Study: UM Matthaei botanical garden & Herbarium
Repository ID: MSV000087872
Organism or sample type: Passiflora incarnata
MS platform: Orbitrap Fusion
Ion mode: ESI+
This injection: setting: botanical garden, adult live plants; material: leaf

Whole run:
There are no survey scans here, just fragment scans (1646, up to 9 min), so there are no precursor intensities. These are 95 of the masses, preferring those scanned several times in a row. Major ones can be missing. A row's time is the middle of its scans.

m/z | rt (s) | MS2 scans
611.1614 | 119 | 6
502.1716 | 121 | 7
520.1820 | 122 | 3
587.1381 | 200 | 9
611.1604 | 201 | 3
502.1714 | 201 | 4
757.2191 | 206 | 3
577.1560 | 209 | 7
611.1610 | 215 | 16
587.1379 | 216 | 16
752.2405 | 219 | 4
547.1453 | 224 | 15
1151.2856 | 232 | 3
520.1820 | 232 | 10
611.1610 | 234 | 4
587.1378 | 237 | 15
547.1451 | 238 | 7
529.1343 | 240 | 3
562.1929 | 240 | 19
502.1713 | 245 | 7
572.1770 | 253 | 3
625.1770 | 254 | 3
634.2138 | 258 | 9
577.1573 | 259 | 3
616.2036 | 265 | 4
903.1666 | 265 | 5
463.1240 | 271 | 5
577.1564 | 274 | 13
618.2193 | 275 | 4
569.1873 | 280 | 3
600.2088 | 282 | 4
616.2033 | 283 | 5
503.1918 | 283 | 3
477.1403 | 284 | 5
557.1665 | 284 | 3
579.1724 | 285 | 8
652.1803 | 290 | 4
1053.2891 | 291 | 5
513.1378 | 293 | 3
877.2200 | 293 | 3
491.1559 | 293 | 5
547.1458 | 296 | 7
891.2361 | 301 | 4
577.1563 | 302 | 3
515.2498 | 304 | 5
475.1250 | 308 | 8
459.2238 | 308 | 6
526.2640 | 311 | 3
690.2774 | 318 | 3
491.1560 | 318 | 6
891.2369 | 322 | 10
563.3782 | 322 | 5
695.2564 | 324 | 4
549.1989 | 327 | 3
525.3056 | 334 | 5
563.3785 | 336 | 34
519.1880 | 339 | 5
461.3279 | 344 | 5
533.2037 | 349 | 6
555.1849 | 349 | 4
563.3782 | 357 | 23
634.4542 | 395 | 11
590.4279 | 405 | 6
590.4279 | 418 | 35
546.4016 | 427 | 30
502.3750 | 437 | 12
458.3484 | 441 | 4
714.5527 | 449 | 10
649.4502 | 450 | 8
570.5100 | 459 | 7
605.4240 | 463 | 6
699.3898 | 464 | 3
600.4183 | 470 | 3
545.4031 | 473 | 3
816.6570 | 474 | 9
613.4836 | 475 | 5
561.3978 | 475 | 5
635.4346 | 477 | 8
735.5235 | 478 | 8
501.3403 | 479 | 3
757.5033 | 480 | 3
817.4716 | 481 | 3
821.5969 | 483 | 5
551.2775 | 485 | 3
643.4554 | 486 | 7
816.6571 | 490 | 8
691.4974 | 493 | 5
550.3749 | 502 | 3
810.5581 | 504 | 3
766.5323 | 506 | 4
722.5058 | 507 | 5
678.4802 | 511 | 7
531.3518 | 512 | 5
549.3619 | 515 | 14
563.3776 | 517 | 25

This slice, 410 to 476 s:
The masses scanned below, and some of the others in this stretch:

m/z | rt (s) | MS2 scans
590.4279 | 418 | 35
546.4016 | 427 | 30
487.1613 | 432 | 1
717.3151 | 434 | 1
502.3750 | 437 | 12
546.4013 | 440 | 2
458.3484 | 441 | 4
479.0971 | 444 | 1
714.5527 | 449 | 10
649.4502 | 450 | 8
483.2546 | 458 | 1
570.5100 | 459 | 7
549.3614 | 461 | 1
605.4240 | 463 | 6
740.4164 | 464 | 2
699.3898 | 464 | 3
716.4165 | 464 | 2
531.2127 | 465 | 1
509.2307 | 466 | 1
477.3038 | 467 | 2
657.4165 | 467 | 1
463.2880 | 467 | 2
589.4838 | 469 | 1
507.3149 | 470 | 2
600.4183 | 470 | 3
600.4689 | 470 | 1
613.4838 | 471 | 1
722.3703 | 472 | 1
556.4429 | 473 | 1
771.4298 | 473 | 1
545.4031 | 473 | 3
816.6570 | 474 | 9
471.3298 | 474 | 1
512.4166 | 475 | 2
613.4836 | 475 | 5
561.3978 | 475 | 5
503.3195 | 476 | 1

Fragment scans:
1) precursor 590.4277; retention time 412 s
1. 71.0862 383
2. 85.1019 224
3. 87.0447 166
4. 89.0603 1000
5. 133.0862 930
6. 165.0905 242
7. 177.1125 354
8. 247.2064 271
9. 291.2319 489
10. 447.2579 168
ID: Tentatively CCCCCCCCCc1ccc(OCCOCCOCCOCCOCCOCCOCCOCCO)cc1 or a related isomer (C31H56O9, [M+NH4]+).
Ranked candidates for C31H56O9 [M+NH4]+:
CCCCCCCCCc1ccc(OCCOCCOCCOCCOCCOCCOCCOCCO)cc1, p=0.42
CCCCCCC(C)(C)c1ccc(OCCOCCOCCOCCOCCOCCOCCOCCO)cc1, p=0.07
CCC(C)CCC(CC)c1ccc(OCCOCCOCCOCCOCCOCCOCCOCCO)cc1, p=0.03
other, p=0.48
Peaks:
71.0862 C5H11+
85.1019 C6H13+
87.0447 C4H7O2+
165.0905 C10H13O2+
247.2064 C17H27O+
291.2319 C19H31O2+
447.2579 C22H39O9+

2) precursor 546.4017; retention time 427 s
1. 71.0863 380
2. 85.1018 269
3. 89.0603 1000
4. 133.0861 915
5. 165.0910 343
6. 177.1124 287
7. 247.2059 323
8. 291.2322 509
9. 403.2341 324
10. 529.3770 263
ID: Tentatively CCCCCCCCCc1ccc(OCCOCCOCCOCCOCCOCCOCCO)cc1 or a related isomer (C29H52O8, [M+NH4]+). Likely class: Benzene and substituted derivatives.
Ranked candidates for C29H52O8 [M+NH4]+:
CCCCCCCCCc1ccc(OCCOCCOCCOCCOCCOCCOCCO)cc1, p=0.22
CCCCCCC(C)(C)c1ccc(OCCOCCOCCOCCOCCOCCOCCO)cc1, p=0.18
other, p=0.60
Peaks:
71.0863 C5H11+
85.1018 C6H13+
165.0910 C10H13O2+
247.2059 C17H27O+
291.2322 C19H31O2+
403.2341 C20H35O8+

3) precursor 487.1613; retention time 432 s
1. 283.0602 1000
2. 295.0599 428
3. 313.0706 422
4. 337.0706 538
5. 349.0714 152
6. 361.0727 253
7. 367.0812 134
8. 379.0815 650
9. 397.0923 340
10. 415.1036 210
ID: Formula candidates: C26H23N4O6+, score 0.08. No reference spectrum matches.

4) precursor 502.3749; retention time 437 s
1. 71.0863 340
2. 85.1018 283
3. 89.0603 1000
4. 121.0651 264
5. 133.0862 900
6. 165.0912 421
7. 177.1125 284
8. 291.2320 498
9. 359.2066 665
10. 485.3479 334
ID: Ion C27H52NO7+, likely [M+NH4]+ of C27H48O7; structure open. Likely class: Benzene and substituted derivatives.
Ranked candidates for C27H48O7 [M+NH4]+:
CCCCCCC(C)(C)c1ccc(OCCOCCOCCOCCOCCOCCO)cc1, p=0.21
CCCCCCCCCc1ccc(OCCOCCOCCOCCOCCOCCO)cc1, p=0.14
other, p=0.65
Peaks:
71.0863 C5H11+
85.1018 C6H13+
121.0651 C8H9O+
165.0912 C10H13O2+
359.2066 C18H31O7+
485.3479 C27H49O7+ (NH3 lost)

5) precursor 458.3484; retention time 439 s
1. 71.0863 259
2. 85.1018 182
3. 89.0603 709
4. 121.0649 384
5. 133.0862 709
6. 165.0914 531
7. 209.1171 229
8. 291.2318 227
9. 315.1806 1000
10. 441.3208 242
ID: Ion C25H48NO6+, likely [M+NH4]+ of C25H44O6; structure open. Likely class: Benzene and substituted derivatives.
Ranked candidates for C25H44O6 [M+NH4]+:
CCCCCCC(C)(C)c1ccc(OCCOCCOCCOCCOCCO)cc1, p=0.28
CCCCCCCCCc1ccc(OCCOCCOCCOCCOCCO)cc1, p=0.14
other, p=0.58
Peaks:
71.0863 C5H11+
85.1018 C6H13+
121.0649 C8H9O+
165.0914 C10H13O2+
209.1171 C12H17O3+
315.1806 C16H27O6+
441.3208 C25H45O6+ (NH3 lost)

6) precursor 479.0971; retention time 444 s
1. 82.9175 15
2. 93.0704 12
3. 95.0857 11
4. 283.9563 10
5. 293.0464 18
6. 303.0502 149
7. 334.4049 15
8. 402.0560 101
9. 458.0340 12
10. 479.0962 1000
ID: Low-mass fragments fit 95.0857 C7H11+, 93.0704 C7H9+. Formula: undetermined. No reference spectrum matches.

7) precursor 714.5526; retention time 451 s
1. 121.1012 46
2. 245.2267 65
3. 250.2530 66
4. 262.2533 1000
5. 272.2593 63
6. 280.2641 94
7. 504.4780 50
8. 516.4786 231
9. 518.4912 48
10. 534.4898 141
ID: A weak lead: HexCer 34:2;O3, C40H75NO9, [M+H]+.
Peaks:
121.1012 C9H13+
245.2267 C18H29+
250.2530 C17H32N+
262.2533 C18H32N+
272.2593 C16H34NO2+
280.2641 C18H34NO+
504.4780 C33H62NO2+
516.4786 C34H62NO2+
518.4912 C34H64NO2+
534.4898 C34H64NO3+

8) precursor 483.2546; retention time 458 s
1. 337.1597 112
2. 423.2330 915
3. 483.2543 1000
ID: Precursor loses C2H4O2 to 423.2330. Formula candidates: C20H39N2O11+, score 0.53; C32H35O4+, score 0.10. If C20H39N2O11+: fragment formulas: 423.2330 C18H35N2O9+, 337.1597 C13H25N2O8+. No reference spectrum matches.

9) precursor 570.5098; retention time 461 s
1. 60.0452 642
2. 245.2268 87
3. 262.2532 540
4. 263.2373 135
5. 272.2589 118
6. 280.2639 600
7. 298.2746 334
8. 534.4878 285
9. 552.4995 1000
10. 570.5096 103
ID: Ion C34H68NO5+, likely [M+H]+ of C34H67NO5; structure open.
Peaks:
60.0452 C2H6NO+
245.2268 C18H29+
262.2532 C18H32N+
263.2373 C18H31O+
272.2589 C16H34NO2+
280.2639 C18H34NO+
298.2746 C18H36NO2+
534.4878 C34H64NO3+ (2 H2O lost)
552.4995 C34H66NO4+ (H2O lost)
570.5096 C34H68NO5+ precursor

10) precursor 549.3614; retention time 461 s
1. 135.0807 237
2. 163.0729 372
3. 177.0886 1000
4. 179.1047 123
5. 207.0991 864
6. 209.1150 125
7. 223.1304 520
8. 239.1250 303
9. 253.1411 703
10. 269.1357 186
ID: Low-mass fragments fit 135.0807 C9H11O+. Formula candidates: C26H54NaO10+, score 0.10. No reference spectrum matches.

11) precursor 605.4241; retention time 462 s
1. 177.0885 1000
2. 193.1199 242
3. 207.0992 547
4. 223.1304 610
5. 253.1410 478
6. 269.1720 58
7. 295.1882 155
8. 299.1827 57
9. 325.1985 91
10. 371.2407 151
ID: Tentatively Polidocanol, CCCCCCCCCCCCOCCOCCOCCOCCOCCOCCOCCOCCOCCO or a related isomer (C30H62O10, [M+Na]+). Another ion of the same compound would help confirm this.
Peaks:
269.1720 C13H26NaO4+
299.1827 C14H28NaO5+
371.2407 C18H36NaO6+

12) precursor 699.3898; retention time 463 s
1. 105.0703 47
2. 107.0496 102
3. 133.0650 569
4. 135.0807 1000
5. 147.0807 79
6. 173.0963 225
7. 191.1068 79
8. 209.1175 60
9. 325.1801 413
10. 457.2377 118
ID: Tentatively CCCCOCC(O)COc1ccc(C(C)(C)c2ccc(OCC(O)COc3ccc(C(C)(C)c4ccc(OCC5CO5)cc4)cc3)cc2)cc1 or a related isomer (C43H54O8, [M+H]+). Likely class: Benzene and substituted derivatives.
Ranked candidates for C43H54O8 [M+H]+:
CCCCOCC(O)COc1ccc(C(C)(C)c2ccc(OCC(O)COc3ccc(C(C)(C)c4ccc(OCC5CO5)cc4)cc3)cc2)cc1, p=0.40
CC(C)COCC(O)COc1ccc(C(C)(C)c2ccc(OCC(O)COc3ccc(C(C)(C)c4ccc(OCC5CO5)cc4)cc3)cc2)cc1, p=0.12
other, p=0.48
Peaks:
105.0703 C8H9+
107.0496 C7H7O+
133.0650 C9H9O+
135.0807 C9H11O+
147.0807 C10H11O+
173.0963 C12H13O+
191.1068 C12H15O2+
209.1175 C12H17O3+
325.1801 C21H25O3+
457.2377 C30H33O4+

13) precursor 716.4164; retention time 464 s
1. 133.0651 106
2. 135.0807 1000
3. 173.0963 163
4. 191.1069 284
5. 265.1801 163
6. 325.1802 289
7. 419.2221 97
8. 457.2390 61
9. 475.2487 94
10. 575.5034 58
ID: Elutes with scan 12, and together they fit one molecule, C43H54O8, as [M+H]+ there and [M+NH4]+ here. Tentatively CCCCOCC(O)COc1ccc(C(C)(C)c2ccc(OCC(O)COc3ccc(C(C)(C)c4ccc(OCC5CO5)cc4)cc3)cc2)cc1 or a related isomer (C43H54O8, [M+NH4]+). Likely class: Benzene and substituted derivatives.
Ranked candidates for C43H54O8 [M+NH4]+:
CCCCOCC(O)COc1ccc(C(C)(C)c2ccc(OCC(O)COc3ccc(C(C)(C)c4ccc(OCC5CO5)cc4)cc3)cc2)cc1, p=0.37
CC(C)COCC(O)COc1ccc(C(C)(C)c2ccc(OCC(O)COc3ccc(C(C)(C)c4ccc(OCC5CO5)cc4)cc3)cc2)cc1, p=0.15
other, p=0.48
Peaks:
133.0651 C9H9O+
135.0807 C9H11O+
173.0963 C12H13O+
191.1069 C12H15O2+
265.1801 C16H25O3+
325.1802 C21H25O3+
419.2221 C27H31O4+
457.2390 C30H33O4+
475.2487 C30H35O5+

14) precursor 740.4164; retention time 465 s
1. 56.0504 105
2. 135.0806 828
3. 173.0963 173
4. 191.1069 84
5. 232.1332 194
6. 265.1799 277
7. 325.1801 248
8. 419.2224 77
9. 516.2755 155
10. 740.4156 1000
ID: Ion formula probably C45H58NO8+.
Peaks:
56.0504 C3H6N+
135.0806 C9H11O+
173.0963 C12H13O+
191.1069 C12H15O2+
232.1332 C14H18NO2+
265.1799 C16H25O3+
325.1801 C21H25O3+
419.2224 C27H31O4+
516.2755 C32H38NO5+
740.4156 C45H58NO8+ precursor

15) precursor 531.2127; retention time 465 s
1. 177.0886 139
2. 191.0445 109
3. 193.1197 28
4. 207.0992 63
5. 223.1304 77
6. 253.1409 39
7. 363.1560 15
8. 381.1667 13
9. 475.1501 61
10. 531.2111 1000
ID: Ion formula probably C26H37NaO8P+.
Ranked candidates for C26H37O8P [M+Na]+:
CCOP(=O)(COC1(C(=O)CO)CCC2C3CCC4=CC(=O)C=CC4(C)C3C(=O)CC21C)OCC, p=0.09
CCCCOP(=O)(OC)OCC(=O)C1(O)CCC2C3CCC4=CC(=O)C=CC4(C)C3C(=O)CC21C (in silico), p=0.07
other, p=0.84
Peaks:
177.0886 C9H14NaO2+
191.0445 C5H13NaO4P+
193.1197 C10H18NaO2+
207.0992 C10H16NaO3+
223.1304 C11H20NaO3+
253.1409 C12H22NaO4+
475.1501 C22H29NaO8P+ (C4H8 lost)
531.2111 C26H37NaO8P+ precursor

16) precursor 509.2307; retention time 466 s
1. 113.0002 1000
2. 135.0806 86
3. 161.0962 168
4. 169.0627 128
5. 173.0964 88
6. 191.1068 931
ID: Ion formula probably C26H38O8P+.
Peaks:
113.0002 CH6O4P+
135.0806 C9H11O+
161.0962 C11H13O+
169.0627 C5H14O4P+
173.0964 C12H13O+
191.1068 C12H15O2+

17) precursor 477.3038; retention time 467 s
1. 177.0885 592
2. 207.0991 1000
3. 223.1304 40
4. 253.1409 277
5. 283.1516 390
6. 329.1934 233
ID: Formula: undetermined. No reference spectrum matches.

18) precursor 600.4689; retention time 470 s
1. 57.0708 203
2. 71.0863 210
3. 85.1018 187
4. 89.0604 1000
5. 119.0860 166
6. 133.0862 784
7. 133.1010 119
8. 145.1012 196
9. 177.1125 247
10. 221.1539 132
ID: Formula C30H62O10, ion [M+NH4]+. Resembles Polidocanol (CCCCCCCCCCCCOCCOCCOCCOCCOCCOCCOCCOCCOCCO) but not peak for peak; possibly an isomer. Chain isomers are possible. Class: Organooxygen compounds.
Peaks:
57.0708 C4H9+
71.0863 C5H11+
85.1018 C6H13+
89.0604 C4H9O2+
133.0862 C6H13O3+
177.1125 C8H17O4+

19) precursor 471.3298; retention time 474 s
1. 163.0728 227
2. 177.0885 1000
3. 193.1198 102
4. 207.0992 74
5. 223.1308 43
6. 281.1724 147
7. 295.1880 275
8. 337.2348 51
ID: Formula candidates: C24H48NaO7+, score 0.42. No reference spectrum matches.

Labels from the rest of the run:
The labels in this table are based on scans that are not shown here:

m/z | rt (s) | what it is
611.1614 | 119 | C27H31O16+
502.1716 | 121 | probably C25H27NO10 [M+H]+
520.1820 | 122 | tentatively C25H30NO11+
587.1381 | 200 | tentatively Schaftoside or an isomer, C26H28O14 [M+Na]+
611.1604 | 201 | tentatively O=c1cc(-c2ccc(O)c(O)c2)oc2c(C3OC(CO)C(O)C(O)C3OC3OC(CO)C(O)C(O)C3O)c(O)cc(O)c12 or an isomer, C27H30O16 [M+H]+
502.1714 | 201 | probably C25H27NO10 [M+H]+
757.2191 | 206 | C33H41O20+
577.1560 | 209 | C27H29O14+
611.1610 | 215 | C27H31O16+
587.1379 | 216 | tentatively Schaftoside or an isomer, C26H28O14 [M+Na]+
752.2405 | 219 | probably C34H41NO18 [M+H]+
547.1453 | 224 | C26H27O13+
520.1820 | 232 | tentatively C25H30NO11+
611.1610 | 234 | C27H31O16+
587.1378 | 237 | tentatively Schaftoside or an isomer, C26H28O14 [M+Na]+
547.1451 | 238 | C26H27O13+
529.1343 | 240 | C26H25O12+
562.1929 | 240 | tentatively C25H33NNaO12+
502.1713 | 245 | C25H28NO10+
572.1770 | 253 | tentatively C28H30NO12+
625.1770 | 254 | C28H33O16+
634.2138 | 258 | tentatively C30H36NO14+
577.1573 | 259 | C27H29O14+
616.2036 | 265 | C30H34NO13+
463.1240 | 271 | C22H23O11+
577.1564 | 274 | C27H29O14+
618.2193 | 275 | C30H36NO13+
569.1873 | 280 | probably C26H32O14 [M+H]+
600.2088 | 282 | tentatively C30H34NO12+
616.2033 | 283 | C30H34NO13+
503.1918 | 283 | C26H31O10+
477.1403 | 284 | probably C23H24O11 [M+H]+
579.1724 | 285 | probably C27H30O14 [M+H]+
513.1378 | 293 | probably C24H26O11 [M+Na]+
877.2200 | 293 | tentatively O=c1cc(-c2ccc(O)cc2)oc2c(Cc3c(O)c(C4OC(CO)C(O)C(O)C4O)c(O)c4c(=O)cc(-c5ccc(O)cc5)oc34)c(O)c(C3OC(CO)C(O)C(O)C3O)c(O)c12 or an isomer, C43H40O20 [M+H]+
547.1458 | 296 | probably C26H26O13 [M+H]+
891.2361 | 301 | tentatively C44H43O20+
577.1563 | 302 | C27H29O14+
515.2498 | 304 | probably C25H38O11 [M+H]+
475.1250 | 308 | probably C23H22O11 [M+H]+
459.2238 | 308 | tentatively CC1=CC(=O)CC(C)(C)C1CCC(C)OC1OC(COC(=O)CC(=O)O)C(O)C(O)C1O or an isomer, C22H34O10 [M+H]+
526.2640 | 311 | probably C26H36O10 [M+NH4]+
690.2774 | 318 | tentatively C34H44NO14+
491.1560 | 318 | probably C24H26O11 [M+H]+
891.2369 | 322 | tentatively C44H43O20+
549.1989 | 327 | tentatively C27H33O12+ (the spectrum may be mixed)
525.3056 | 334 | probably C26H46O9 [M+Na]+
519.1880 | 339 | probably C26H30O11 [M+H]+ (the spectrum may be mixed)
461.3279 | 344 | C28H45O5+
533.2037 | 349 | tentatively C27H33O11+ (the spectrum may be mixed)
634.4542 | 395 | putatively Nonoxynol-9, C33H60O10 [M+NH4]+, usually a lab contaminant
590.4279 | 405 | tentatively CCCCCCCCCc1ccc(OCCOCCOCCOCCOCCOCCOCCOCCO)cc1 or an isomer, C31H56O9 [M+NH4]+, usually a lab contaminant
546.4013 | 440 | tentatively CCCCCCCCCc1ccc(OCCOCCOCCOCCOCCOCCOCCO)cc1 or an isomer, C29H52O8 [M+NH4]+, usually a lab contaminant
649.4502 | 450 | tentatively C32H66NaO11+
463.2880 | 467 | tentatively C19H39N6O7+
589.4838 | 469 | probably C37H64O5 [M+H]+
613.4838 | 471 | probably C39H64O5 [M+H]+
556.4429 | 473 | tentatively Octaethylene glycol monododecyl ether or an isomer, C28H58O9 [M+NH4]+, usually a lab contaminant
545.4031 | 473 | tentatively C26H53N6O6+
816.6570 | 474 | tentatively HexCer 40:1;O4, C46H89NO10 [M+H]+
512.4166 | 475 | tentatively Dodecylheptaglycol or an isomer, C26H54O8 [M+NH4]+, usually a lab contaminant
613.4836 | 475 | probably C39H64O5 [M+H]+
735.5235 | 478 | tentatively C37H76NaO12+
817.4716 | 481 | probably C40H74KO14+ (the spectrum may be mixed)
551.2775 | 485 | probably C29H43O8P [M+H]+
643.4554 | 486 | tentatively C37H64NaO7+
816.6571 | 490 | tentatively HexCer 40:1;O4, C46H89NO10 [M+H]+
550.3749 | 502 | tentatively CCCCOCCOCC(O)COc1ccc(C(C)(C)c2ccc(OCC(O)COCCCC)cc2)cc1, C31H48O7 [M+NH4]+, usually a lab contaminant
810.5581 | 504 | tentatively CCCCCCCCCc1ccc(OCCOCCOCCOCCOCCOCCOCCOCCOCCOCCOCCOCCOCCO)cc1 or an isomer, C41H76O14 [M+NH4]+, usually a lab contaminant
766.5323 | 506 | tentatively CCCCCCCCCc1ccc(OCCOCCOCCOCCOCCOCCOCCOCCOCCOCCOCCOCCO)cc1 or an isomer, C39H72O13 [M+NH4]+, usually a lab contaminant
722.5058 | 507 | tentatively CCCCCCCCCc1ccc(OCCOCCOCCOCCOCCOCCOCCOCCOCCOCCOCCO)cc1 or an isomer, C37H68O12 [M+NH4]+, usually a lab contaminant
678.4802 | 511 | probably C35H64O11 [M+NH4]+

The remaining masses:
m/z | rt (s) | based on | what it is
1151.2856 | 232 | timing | probably [2M+Na]+ of the molecule that gives 587.1378 (tentatively Schaftoside or an isomer)
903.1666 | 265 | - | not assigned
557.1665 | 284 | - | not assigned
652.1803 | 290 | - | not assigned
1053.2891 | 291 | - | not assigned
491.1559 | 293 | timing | probably [M+H]+ of the molecule that gives 513.1378 (C24H26O11)
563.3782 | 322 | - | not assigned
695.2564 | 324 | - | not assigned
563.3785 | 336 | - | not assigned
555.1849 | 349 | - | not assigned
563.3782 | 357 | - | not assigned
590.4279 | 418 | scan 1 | tentatively CCCCCCCCCc1ccc(OCCOCCOCCOCCOCCOCCOCCOCCO)cc1 or an isomer, C31H56O9 [M+NH4]+, usually a lab contaminant
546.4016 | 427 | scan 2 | tentatively CCCCCCCCCc1ccc(OCCOCCOCCOCCOCCOCCOCCO)cc1 or an isomer, C29H52O8 [M+NH4]+, usually a lab contaminant
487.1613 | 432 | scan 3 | not assigned
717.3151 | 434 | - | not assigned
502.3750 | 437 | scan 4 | probably C27H48O7 [M+NH4]+
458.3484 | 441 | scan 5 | probably C25H44O6 [M+NH4]+
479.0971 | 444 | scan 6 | not assigned
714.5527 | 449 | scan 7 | tentatively HexCer 34:2;O3, C40H75NO9 [M+H]+
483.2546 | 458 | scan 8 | not assigned
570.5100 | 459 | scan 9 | probably C34H67NO5 [M+H]+
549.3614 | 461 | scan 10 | not assigned
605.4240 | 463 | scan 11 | tentatively Polidocanol or an isomer, C30H62O10 [M+Na]+, usually a lab contaminant
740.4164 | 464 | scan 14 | tentatively C45H58NO8+
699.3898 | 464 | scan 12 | tentatively CCCCOCC(O)COc1ccc(C(C)(C)c2ccc(OCC(O)COc3ccc(C(C)(C)c4ccc(OCC5CO5)cc4)cc3)cc2)cc1 or an isomer, C43H54O8 [M+H]+
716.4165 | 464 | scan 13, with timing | probably [M+NH4]+ of the molecule that gives 699.3898 (C43H54O8)
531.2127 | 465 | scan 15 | tentatively C26H37NaO8P+
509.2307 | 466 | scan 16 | tentatively C26H38O8P+
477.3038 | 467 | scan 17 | not assigned
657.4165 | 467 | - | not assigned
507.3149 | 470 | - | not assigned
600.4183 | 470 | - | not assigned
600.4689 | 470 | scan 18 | tentatively Polidocanol or an isomer, C30H62O10 [M+NH4]+, usually a lab contaminant
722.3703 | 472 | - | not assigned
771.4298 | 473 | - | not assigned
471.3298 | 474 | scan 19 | not assigned
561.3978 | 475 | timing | probably [M+Na]+ of the molecule that gives 556.4429 (tentatively Octaethylene glycol monododecyl ether or an isomer), usually a lab contaminant
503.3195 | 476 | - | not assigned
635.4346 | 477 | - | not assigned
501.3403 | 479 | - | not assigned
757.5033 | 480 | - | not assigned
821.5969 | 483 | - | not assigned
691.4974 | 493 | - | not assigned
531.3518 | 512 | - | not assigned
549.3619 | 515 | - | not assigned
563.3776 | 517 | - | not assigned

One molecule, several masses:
- At 237 s, 2 masses probably come from one molecule, tentatively Schaftoside or an isomer (C26H28O14): 587.1378 [M+Na]+ and 1151.2856 [2M+Na]+.
- At 293 s, 2 masses probably come from one molecule, C24H26O11: 513.1378 [M+Na]+ and 491.1559 [M+H]+.
- At 464 s, 2 masses probably come from one molecule, tentatively CCCCOCC(O)COc1ccc(C(C)(C)c2ccc(OCC(O)COc3ccc(C(C)(C)c4ccc(OCC5CO5)cc4)cc3)cc2)cc1 or an isomer (C43H54O8): 699.3898 [M+H]+ and 716.4165 [M+NH4]+.
- At 473 s, 2 masses probably come from one molecule, tentatively Octaethylene glycol monododecyl ether or an isomer (C28H58O9), usually a lab contaminant: 556.4429 [M+NH4]+ and 561.3978 [M+Na]+.